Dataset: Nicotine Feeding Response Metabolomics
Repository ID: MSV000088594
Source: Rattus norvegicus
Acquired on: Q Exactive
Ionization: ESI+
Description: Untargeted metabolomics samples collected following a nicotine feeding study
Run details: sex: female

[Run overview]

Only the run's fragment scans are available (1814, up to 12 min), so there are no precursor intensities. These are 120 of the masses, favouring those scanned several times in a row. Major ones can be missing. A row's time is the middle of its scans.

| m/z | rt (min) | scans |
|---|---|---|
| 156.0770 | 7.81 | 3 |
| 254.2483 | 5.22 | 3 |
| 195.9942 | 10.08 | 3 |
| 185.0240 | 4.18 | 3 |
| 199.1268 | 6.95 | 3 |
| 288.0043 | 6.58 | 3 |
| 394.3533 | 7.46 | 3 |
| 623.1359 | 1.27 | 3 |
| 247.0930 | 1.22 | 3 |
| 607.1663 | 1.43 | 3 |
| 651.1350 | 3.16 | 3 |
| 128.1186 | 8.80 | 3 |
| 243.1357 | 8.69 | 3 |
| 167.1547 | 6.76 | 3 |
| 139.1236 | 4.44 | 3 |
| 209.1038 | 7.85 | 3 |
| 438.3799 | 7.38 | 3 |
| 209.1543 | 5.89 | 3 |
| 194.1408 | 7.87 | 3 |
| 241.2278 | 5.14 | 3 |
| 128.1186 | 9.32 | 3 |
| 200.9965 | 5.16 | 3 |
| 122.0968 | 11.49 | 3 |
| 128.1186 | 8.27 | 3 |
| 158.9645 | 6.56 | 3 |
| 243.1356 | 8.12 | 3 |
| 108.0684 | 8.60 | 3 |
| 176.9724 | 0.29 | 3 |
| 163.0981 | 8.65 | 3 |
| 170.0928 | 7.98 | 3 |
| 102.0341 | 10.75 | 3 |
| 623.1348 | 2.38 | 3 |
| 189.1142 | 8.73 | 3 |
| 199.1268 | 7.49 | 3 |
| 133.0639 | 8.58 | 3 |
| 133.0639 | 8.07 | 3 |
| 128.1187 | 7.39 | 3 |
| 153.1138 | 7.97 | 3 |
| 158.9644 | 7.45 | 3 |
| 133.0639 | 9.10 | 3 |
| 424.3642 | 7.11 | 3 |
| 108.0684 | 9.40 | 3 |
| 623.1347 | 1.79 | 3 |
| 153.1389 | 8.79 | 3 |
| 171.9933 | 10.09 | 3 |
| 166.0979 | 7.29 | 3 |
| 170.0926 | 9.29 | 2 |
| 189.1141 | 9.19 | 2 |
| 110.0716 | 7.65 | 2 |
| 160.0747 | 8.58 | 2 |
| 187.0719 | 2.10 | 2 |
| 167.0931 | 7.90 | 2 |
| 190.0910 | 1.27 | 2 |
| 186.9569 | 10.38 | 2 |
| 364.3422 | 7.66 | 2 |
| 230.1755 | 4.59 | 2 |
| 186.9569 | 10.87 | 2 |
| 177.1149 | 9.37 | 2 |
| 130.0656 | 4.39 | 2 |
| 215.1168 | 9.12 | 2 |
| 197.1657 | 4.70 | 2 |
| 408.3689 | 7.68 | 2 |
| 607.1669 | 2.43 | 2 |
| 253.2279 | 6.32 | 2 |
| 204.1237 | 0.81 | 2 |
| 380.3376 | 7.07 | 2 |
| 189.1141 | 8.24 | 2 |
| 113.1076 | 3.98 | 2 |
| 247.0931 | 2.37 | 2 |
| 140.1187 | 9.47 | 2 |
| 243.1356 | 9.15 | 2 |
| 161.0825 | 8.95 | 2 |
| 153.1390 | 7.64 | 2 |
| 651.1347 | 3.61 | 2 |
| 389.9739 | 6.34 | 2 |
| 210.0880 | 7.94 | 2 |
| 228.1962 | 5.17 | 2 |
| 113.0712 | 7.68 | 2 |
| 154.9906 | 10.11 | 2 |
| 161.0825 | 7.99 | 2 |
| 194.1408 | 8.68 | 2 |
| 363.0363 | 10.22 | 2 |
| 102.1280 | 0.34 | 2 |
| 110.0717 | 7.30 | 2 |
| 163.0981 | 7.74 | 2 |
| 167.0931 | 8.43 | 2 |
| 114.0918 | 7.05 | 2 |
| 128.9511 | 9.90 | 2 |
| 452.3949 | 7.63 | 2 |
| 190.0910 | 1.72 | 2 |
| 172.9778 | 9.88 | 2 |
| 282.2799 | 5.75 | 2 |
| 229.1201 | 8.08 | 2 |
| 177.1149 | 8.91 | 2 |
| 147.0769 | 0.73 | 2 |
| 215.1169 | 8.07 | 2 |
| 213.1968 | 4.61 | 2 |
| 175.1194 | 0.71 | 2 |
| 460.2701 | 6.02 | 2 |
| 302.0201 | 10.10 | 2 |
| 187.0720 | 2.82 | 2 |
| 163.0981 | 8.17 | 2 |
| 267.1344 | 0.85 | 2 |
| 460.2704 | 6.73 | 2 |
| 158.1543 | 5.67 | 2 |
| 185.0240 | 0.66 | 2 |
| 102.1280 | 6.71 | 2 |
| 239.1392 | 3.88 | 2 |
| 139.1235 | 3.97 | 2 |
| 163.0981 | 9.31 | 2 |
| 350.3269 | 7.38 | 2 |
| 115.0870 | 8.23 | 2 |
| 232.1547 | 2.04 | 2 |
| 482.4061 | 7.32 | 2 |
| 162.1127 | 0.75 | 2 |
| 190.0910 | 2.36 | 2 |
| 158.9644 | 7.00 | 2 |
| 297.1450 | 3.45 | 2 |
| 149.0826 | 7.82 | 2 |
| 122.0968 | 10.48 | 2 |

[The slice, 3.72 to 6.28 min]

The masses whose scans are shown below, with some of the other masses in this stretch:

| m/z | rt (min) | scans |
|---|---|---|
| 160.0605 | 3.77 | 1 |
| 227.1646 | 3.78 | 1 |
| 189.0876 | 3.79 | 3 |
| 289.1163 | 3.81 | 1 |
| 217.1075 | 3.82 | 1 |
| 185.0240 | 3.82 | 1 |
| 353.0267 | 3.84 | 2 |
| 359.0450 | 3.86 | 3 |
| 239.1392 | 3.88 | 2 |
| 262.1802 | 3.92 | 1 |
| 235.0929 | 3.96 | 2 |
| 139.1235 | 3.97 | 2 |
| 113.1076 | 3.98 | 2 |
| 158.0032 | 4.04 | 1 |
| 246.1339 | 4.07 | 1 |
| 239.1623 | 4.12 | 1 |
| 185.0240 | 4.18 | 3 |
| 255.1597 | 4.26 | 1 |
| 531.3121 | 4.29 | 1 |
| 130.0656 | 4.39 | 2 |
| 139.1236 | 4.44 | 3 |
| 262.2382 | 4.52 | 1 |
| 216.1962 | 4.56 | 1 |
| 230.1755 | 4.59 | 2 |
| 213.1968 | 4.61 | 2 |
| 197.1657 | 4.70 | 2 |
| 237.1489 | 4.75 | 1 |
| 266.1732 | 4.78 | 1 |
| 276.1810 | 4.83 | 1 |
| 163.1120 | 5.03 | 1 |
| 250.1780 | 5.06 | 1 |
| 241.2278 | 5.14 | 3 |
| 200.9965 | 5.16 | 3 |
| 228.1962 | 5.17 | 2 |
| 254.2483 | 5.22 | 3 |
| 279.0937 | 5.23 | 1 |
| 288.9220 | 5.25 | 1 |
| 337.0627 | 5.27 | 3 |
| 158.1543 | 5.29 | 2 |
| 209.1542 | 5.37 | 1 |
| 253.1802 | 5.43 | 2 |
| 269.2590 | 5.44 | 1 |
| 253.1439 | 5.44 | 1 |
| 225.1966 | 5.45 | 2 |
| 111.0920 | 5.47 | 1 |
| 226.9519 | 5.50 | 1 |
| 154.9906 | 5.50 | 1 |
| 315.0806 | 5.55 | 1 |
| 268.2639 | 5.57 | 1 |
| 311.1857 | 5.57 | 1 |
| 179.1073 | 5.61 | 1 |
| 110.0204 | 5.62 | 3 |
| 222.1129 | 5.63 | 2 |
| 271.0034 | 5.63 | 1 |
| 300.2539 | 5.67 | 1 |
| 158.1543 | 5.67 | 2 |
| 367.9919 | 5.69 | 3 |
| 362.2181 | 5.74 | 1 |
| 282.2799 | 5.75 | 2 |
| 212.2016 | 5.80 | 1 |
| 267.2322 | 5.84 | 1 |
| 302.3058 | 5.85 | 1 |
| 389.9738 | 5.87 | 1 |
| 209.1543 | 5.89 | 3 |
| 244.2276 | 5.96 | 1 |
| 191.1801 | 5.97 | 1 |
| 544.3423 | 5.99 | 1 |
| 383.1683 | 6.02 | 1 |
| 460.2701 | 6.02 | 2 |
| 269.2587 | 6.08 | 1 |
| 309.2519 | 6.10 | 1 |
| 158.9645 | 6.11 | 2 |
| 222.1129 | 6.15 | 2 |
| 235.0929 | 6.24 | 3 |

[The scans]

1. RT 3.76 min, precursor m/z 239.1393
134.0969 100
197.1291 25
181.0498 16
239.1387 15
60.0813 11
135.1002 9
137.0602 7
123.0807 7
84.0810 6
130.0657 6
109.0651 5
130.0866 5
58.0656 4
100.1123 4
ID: Best ion formula, uncertain: C12H19N2O3+. This ion alone may not settle the call. Confidence 0.87.
Fragment ions:
  239.1387 precursor
  197.1291 C10H17N2O2+ (C2H2O lost)
  137.0602 C8H9O2+ (C4H10N2O lost)
  134.0969 C9H12N+ (C3H7NO3 lost)
  130.0866 C6H12NO2+ (C6H7NO lost)
  130.0657 C9H8N+
  123.0807 C8H11O+ (C4H8N2O2 lost)
  109.0651 C7H9O+ (C5H10N2O2 lost)
  84.0810 C5H10N+ (C7H9NO3 lost)
  60.0813 C3H10N+ (C9H9NO3 lost)

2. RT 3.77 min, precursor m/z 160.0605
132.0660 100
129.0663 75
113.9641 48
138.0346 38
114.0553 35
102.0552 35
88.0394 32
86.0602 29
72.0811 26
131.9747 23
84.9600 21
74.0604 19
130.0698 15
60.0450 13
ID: Best ion formula, uncertain: C6H10NO4+. Confidence 0.90.
Possible structures for C6H11NO5 [M+H-H2O]+ (probability):
  20% N-(2-hydroxyethyl)iminodiacetic acid, O=C(O)CN(CCO)CC(=O)O
  80% not listed
Fragment ions:
  132.0660 C5H10NO3+ (CO lost)
  114.0553 C5H8NO2+ (CH2O2 lost)
  102.0552 C4H8NO2+ (C2H2O2 lost)
  88.0394 C3H6NO2+ (C3H4O2 lost)
  86.0602 C4H8NO+ (C2H2O3 lost)
  74.0604 C3H8NO+ (C3H2O3 lost)
  72.0811 C4H10N+ (C2O4 lost)
  60.0450 C2H6NO+ (C4H4O3 lost)

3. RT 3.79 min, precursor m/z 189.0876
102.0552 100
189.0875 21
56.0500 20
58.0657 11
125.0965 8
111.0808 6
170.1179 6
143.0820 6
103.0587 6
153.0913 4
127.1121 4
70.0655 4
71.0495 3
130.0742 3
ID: [M+H]+ of C7H12N2O4; best candidate, uncertain: 2-[3-(carboxymethyl)imidazolidin-1-yl]acetic acid, O=C(O)CN1CCN(CC(=O)O)C1. Confidence 0.62. Likely class: Carboxylic acids and derivatives.
Possible structures for C7H12N2O4 [M+H]+ (probability):
  62% 2-[3-(carboxymethyl)imidazolidin-1-yl]acetic acid, O=C(O)CN1CCN(CC(=O)O)C1
  38% not listed
Fragment ions:
  189.0875 precursor
  143.0820 C6H11N2O2+ (CH2O2 lost)
  102.0552 C4H8NO2+ (C3H5NO2 lost)
  58.0657 C3H8N+ (C4H5NO4 lost)
  56.0500 C3H6N+ (C4H7NO4 lost)

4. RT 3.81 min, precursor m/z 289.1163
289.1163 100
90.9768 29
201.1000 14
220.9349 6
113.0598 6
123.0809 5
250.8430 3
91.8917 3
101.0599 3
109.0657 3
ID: Ion C13H18N2NaO4+, likely [M+Na]+ of C13H18N2O4; structure open.

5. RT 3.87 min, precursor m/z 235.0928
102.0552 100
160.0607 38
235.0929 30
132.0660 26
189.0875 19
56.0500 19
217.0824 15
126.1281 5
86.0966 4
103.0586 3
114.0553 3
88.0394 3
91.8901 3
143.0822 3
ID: Likely Ethylenediaminetriacetic acid, O=C(O)CNCCN(CC(=O)O)CC(=O)O (C8H14N2O6, [M+H]+). Confidence 0.71. Likely class: Carboxylic acids and derivatives.
Possible structures for C8H14N2O6 [M+H]+ (probability):
  71% Ethylenediaminetriacetic acid, O=C(O)CNCCN(CC(=O)O)CC(=O)O
  29% not listed
Fragment ions:
  235.0929 precursor
  217.0824 C8H13N2O5+ (H2O lost)
  189.0875 C7H13N2O4+ (CH2O2 lost)
  160.0607 C6H10NO4+ (*CCN(CC(=O)O)CC(=O)O)
  132.0660 C5H10NO3+ (C3H5NO3 lost)
  102.0552 C4H8NO2+ (*CCNCC(=O)O)
  56.0500 C3H6N+ (C5H9NO6 lost)

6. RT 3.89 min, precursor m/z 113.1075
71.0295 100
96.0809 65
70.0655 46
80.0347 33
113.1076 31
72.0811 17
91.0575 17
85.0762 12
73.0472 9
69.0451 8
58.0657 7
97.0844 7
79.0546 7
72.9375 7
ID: Ion C6H13N2+, likely [M+H]+ of C6H12N2; structure open.

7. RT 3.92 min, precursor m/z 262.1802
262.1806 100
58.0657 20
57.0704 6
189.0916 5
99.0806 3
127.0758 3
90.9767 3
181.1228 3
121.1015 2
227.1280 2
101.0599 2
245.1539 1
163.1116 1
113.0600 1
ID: Ion C16H24NO2+, likely [M+H]+ of C16H23NO2; structure open. This scan alone may not settle the call. Confidence 0.76.
Fragment ions:
  262.1806 precursor
  245.1539 C16H21O2+ (NH3 lost)
  189.0916 C12H13O2+ (C4H11N lost)
  181.1228 C11H17O2+ (C5H7N lost)
  163.1116 C11H15O+ (C5H9NO lost)
  127.0758 C7H11O2+ (C9H13N lost)
  121.1015 C9H13+ (C7H11NO2 lost)
  113.0600 C6H9O2+ (C10H15N lost)
  101.0599 C5H9O2+ (C11H15N lost)
  99.0806 C6H11O+ (C10H13NO lost)
  58.0657 C3H8N+
  57.0704 C4H9+

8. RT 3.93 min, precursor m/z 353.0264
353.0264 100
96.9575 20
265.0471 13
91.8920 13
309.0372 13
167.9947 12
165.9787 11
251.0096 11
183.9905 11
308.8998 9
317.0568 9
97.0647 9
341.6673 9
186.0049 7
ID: Best ion formula, uncertain: C16H10NaO8+. This scan alone may not settle the call.

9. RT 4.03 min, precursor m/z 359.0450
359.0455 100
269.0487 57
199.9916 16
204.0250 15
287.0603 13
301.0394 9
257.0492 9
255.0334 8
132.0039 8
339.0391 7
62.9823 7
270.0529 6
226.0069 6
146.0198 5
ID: Mass differences fit HF to 339.0391.

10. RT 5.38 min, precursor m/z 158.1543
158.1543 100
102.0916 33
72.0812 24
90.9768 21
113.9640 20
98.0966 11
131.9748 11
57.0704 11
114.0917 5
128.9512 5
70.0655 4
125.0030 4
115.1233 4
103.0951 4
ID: Ion C9H20NO+, likely [M+H]+ of C9H19NO; structure open. Confidence 0.89.
Possible structures for C9H19NO [M+H]+ (probability):
  11% N-(2-methylpropyl)pentanamide, CCCCC(=O)NCC(C)C
  8% 3-methyl-N-(2-methylpropyl)butanamide, CC(C)CNC(=O)CC(C)C
  4% N,N-dibutylformamide, CCCCN(C=O)CCCC
  77% not listed
Fragment ions:
  158.1543 precursor
  114.0917 C6H12NO+ (C3H8 lost)
  102.0916 C5H12NO+ (C4H8 lost)
  98.0966 C6H12N+ (C3H8O lost)
  72.0812 C4H10N+ (C5H10O lost)
  70.0655 C4H8N+ (C5H12O lost)
  57.0704 C4H9+ (C5H11NO lost)

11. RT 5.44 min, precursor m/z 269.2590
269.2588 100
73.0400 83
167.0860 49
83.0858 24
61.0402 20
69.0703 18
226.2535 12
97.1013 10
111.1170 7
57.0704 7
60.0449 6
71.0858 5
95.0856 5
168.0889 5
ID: Best ion formula, uncertain: C16H33N2O+. This scan alone may not settle the call. Confidence 0.85.
Fragment ions:
  269.2588 precursor
  226.2535 C15H32N+ (HNCO lost)
  111.1170 C8H15+ (C8H18N2O lost)
  97.1013 C7H13+ (C9H20N2O lost)
  95.0856 C7H11+ (C9H22N2O lost)
  83.0858 C6H11+ (C10H22N2O lost)
  73.0400 C2H5N2O+ (C14H28 lost)
  71.0858 C5H11+ (C11H22N2O lost)
  69.0703 C5H9+
  60.0449 C2H6NO+
  57.0704 C4H9+

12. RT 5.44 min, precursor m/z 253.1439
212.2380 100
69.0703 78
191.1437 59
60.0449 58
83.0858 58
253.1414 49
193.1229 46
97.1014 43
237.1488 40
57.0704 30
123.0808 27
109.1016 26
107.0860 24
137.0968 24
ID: Ion C14H21O4+, likely [M+H]+ of C14H20O4; structure open. Confidence 0.83.
Fragment ions:
  253.1414 precursor
  193.1229 C12H17O2+ (C2H4O2 lost)
  191.1437 C13H19O+ (CH2O3 lost)
  137.0968 C9H13O+ (C5H8O3 lost)
  123.0808 C8H11O+ (C6H10O3 lost)
  109.1016 C8H13+ (C6H8O4 lost)
  107.0860 C8H11+ (C6H10O4 lost)
  97.1014 C7H13+ (C7H8O4 lost)
  83.0858 C6H11+ (C8H10O4 lost)
  69.0703 C5H9+ (C9H12O4 lost)
  57.0704 C4H9+ (C10H12O4 lost)

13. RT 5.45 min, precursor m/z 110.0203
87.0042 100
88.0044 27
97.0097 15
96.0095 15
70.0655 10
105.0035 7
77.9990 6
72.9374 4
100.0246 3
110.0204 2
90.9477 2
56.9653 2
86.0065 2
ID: Reads as inorganic or metal-containing ion. Confidence 0.91.

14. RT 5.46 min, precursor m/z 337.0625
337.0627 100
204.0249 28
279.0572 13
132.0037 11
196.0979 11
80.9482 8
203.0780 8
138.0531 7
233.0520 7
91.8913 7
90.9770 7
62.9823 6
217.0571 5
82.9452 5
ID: Unassigned.

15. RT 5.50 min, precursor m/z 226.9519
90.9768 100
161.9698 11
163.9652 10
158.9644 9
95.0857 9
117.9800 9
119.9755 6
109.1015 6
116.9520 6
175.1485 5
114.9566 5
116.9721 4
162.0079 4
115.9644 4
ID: Reads as salt cluster ion. Confidence 0.80.

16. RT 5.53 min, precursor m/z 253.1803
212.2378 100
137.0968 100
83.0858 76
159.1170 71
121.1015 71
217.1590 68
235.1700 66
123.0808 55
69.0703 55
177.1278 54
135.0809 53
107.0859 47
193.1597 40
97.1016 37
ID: Ion C15H25O3+, likely [M+H]+ of C15H24O3; structure open. Confidence 0.78.
Fragment ions:
  235.1700 C15H23O2+ (H2O lost)
  217.1590 C15H21O+ (2 H2O lost)
  193.1597 C13H21O+ (C2H4O2 lost)
  177.1278 C12H17O+ (C3H8O2 lost)
  159.1170 C12H15+
  137.0968 C9H13O+ (C6H12O2 lost)
  135.0809 C9H11O+ (C6H14O2 lost)
  123.0808 C8H11O+ (C7H14O2 lost)
  121.1015 C9H13+ (C6H12O3 lost)
  107.0859 C8H11+ (C7H14O3 lost)
  97.1016 C7H13+ (C8H12O3 lost)
  83.0858 C6H11+ (C9H14O3 lost)
  69.0703 C5H9+ (C10H16O3 lost)

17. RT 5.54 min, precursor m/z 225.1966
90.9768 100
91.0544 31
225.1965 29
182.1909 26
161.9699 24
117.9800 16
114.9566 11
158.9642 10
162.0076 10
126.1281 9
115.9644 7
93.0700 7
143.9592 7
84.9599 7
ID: Best ion formula, uncertain: C13H25N2O+. The call may need more than this one scan. Much of the strong signal is not assigned to this ion.

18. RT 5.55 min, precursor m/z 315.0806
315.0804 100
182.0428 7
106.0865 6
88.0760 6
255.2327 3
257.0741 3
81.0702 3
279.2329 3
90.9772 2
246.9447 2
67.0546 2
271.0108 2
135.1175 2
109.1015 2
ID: Likely EDTA, O=C(O)CN(CCN(CC(=O)O)CC(=O)O)CC(=O)O (C10H16N2O8, [M+Na]+). Confidence 0.71. Likely class: Carboxylic acids and derivatives.
Possible structures for C10H16N2O8 [M+Na]+ (probability):
  71% EDTA, O=C(O)CN(CCN(CC(=O)O)CC(=O)O)CC(=O)O
  29% not listed
Fragment ions:
  315.0804 precursor
  257.0741 C8H14N2NaO6+ (C2H2O2 lost)
  182.0428 C6H9NNaO4+ (C4H7NO4 lost)
  109.1015 C8H13+
  106.0865 C4H12NO2+
  88.0760 C4H10NO+
  81.0702 C6H9+
  67.0546 C5H7+

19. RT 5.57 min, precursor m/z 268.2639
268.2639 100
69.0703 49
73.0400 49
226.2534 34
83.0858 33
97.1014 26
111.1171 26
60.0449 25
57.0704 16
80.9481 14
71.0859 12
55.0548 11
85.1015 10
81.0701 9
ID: Best ion formula, uncertain: C17H34NO+. The call may need more than this one scan. Confidence 0.82.
Fragment ions:
  268.2639 precursor
  226.2534 C15H32N+ (C2H2O lost)
  111.1171 C8H15+ (C9H19NO lost)
  97.1014 C7H13+ (C10H21NO lost)
  85.1015 C6H13+ (C11H21NO lost)
  83.0858 C6H11+ (C11H23NO lost)
  81.0701 C6H9+ (C11H25NO lost)
  71.0859 C5H11+ (C12H23NO lost)
  69.0703 C5H9+ (C12H25NO lost)
  60.0449 C2H6NO+
  57.0704 C4H9+
  55.0548 C4H7+

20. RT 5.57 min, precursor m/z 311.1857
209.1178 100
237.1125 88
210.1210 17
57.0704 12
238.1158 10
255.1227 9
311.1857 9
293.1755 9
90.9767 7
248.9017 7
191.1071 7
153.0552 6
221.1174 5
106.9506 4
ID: Ion C17H27O5+, likely [M+H]+ of C17H26O5; structure open. Confidence 0.79.
Fragment ions:
  311.1857 precursor
  293.1755 C17H25O4+ (H2O lost)
  255.1227 C13H19O5+ (C4H8 lost)
  237.1125 C13H17O4+ (C4H10O lost)
  221.1174 C13H17O3+ (C4H10O2 lost)
  209.1178 C12H17O3+ (C5H10O2 lost)
  191.1071 C12H15O2+ (C5H12O3 lost)
  153.0552 C8H9O3+ (C9H18O2 lost)
  57.0704 C4H9+

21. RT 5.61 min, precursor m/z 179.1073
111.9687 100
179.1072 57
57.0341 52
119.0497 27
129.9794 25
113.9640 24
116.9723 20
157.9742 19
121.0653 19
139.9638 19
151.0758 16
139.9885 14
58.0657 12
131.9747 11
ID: Best ion formula, uncertain: C11H15O2+. Much of the strong signal is not assigned to this ion.

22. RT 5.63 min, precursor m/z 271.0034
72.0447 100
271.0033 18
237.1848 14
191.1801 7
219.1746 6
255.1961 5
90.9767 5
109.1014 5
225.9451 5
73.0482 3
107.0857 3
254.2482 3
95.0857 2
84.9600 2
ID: Ion C10H11N2OS3+, likely [M+H]+ of C10H10N2OS3; structure open. Confidence 0.90.
Possible structures for C10H10N2OS3 [M+H]+ (probability):
  20% CN(C)C(=O)SSc1nc2ccccc2s1 (in silico)
  80% not listed
Fragment ions:
  271.0033 precursor
  72.0447 C3H6NO+ (C7H5NS3 lost)

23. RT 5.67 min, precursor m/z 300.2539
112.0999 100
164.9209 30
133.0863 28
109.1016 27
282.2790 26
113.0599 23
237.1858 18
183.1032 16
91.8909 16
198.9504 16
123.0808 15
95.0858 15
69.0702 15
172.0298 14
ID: Best ion formula, uncertain: C17H34NO3+. Much of the strong signal is not assigned to this ion.

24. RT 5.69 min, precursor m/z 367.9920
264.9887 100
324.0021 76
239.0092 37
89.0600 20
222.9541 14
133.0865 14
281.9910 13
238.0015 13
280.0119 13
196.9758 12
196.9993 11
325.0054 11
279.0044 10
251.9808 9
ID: Best ion formula, uncertain: C10H13Cl2NNaO8+. Confidence 0.58.
Fragment ions:
  324.0021 C9H13Cl2NNaO6+ (CO2 lost)
  281.9910 C7H11Cl2NNaO5+ (C3H2O3 lost)
  280.0119 C8H13Cl2NNaO4+ (C2O4 lost)
  251.9808 C6H9Cl2NNaO4+ (C4H4O4 lost)
  239.0092 C9H9ClNaO4+ (CH4ClNO4 lost)
  238.0015 C6H11Cl2NNaO3+ (C4H2O5 lost)
  222.9541 C5H6Cl2NaO4+ (C5H7NO4 lost)
  133.0865 C6H13O3+
  89.0600 C4H9O2+

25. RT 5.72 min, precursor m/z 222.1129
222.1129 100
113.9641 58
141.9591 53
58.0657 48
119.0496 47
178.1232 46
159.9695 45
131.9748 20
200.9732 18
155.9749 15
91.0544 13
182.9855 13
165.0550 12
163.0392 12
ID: Best ion formula, uncertain: C12H16NO3+.

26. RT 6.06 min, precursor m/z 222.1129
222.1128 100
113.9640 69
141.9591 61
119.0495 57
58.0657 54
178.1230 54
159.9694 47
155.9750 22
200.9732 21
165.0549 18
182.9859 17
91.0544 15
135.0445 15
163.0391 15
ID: Best ion formula, uncertain: C12H16NO3+.

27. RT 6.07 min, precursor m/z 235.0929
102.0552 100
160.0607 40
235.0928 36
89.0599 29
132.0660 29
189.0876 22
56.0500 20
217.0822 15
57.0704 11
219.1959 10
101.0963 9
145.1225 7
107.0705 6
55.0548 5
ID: [M+H]+ of C8H14N2O6; best candidate, uncertain: Ethylenediaminetriacetic acid, O=C(O)CNCCN(CC(=O)O)CC(=O)O. Confidence 0.60. Likely class: Carboxylic acids and derivatives.
Possible structures for C8H14N2O6 [M+H]+ (probability):
  60% Ethylenediaminetriacetic acid, O=C(O)CNCCN(CC(=O)O)CC(=O)O
  5% CC(=NCCN(CC(=O)O)CC(=O)O)OO
  35% not listed
Fragment ions:
  235.0928 precursor
  217.0822 C8H13N2O5+ (H2O lost)
  189.0876 C7H13N2O4+ (CH2O2 lost)
  160.0607 C6H10NO4+ (C2H5NO2 lost)
  132.0660 C5H10NO3+ (C3H5NO3 lost)
  107.0705 C4H11O3+ (C4H4N2O3 lost)
  102.0552 C4H8NO2+ (C4H7NO4 lost)
  101.0963 C6H13O+ (C2H2N2O5 lost)
  89.0599 C4H9O2+ (C4H6N2O4 lost)
  57.0704 C4H9+ (C4H6N2O6 lost)
  56.0500 C3H6N+ (C5H9NO6 lost)
  55.0548 C4H7+ (C4H8N2O6 lost)

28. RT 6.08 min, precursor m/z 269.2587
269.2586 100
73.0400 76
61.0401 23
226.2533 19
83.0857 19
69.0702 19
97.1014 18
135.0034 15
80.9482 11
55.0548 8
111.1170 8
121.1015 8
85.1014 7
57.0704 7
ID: Best ion formula, uncertain: C16H33N2O+. Confidence 0.62.
Fragment ions:
  269.2586 precursor
  226.2533 C15H32N+ (HNCO lost)
  121.1015 C9H13+
  111.1170 C8H15+ (C8H18N2O lost)
  97.1014 C7H13+ (C9H20N2O lost)
  85.1014 C6H13+ (C10H20N2O lost)
  83.0857 C6H11+ (C10H22N2O lost)
  73.0400 C2H5N2O+ (C14H28 lost)
  69.0702 C5H9+
  57.0704 C4H9+
  55.0548 C4H7+

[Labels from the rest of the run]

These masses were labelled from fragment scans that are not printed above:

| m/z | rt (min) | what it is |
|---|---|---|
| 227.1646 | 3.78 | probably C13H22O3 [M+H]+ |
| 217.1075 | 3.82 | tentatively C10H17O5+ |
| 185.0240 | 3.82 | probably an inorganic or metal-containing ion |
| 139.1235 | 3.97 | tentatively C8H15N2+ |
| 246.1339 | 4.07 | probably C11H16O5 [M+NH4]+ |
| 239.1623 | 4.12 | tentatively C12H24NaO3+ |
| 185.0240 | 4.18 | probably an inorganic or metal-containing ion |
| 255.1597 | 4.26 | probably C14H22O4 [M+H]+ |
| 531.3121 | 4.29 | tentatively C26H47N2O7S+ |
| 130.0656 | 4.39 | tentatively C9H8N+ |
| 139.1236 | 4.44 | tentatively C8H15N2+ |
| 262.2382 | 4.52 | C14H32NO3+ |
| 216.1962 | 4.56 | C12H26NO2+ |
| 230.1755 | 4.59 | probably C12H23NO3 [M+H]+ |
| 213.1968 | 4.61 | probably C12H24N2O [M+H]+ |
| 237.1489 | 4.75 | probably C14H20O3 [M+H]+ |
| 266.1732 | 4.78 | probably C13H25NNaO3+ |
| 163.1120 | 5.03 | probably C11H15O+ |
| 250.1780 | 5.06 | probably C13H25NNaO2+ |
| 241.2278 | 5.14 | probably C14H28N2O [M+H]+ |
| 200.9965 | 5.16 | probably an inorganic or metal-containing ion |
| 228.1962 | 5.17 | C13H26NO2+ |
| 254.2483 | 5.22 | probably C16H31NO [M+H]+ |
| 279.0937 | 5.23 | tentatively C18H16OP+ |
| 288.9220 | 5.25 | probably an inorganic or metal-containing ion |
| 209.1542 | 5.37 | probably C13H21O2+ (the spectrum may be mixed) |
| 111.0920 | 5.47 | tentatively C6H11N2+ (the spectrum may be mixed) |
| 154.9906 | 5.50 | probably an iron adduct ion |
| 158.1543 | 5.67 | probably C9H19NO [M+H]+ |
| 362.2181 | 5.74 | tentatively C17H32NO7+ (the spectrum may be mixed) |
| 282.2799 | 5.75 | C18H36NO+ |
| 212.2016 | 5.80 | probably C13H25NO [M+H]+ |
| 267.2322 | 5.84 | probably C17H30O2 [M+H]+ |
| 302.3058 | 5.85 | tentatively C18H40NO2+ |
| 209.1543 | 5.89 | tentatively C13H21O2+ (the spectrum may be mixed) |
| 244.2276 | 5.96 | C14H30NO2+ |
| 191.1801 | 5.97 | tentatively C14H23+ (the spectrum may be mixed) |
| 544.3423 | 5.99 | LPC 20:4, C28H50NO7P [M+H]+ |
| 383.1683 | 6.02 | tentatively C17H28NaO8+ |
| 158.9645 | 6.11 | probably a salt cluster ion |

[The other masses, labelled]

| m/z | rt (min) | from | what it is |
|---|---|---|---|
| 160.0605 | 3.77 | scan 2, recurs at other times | tentatively C6H10NO4+ (perhaps background, or a peak's tail) |
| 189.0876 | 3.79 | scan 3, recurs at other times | tentatively 2-[3-(carboxymethyl)imidazolidin-1-yl]acetic acid, C7H12N2O4 [M+H]+ (perhaps background, or a peak's tail) |
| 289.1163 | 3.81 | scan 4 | probably C13H18N2O4 [M+Na]+ |
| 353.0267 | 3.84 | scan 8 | tentatively C16H10NaO8+ |
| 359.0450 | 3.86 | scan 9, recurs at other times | not assigned (perhaps background, or a peak's tail) |
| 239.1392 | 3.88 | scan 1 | tentatively C12H19N2O3+ |
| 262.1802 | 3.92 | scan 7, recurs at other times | probably C16H23NO2 [M+H]+ (perhaps background, or a peak's tail) |
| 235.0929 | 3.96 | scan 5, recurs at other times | likely Ethylenediaminetriacetic acid, C8H14N2O6 [M+H]+ (perhaps background, or a peak's tail) |
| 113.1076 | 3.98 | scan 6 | probably C6H12N2 [M+H]+ |
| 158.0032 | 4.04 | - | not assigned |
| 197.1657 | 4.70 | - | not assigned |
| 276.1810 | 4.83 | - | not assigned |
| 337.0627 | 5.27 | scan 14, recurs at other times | not assigned (perhaps background, or a peak's tail) |
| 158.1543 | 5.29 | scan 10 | probably C9H19NO [M+H]+ |
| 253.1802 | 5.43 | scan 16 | probably C15H24O3 [M+H]+ |
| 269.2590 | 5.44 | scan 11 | tentatively C16H33N2O+ |
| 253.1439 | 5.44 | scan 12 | probably C14H20O4 [M+H]+ |
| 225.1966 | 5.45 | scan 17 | tentatively C13H25N2O+ (the spectrum may be mixed) |
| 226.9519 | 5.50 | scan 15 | probably a salt cluster ion |
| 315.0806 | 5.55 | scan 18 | likely EDTA, C10H16N2O8 [M+Na]+, usually a lab contaminant |
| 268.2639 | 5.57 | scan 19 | tentatively C17H34NO+ |
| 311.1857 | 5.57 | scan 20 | probably C17H26O5 [M+H]+ |
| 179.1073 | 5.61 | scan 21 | tentatively C11H15O2+ (the spectrum may be mixed) |
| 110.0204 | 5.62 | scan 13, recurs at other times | probably an inorganic or metal-containing ion (perhaps background, or a peak's tail) |
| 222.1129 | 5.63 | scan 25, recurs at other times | tentatively C12H16NO3+ (perhaps background, or a peak's tail) |
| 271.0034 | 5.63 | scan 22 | probably C10H10N2OS3 [M+H]+ |
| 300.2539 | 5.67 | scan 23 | tentatively C17H34NO3+ (the spectrum may be mixed) |
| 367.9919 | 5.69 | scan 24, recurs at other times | tentatively C10H13Cl2NNaO8+ (perhaps background, or a peak's tail) |
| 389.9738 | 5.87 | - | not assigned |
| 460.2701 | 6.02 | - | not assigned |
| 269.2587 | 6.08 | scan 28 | tentatively C16H33N2O+ |
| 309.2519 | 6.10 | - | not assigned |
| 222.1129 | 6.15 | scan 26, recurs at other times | tentatively C12H16NO3+ (perhaps background, or a peak's tail) |
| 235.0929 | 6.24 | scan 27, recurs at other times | tentatively Ethylenediaminetriacetic acid, C8H14N2O6 [M+H]+ (perhaps background, or a peak's tail) |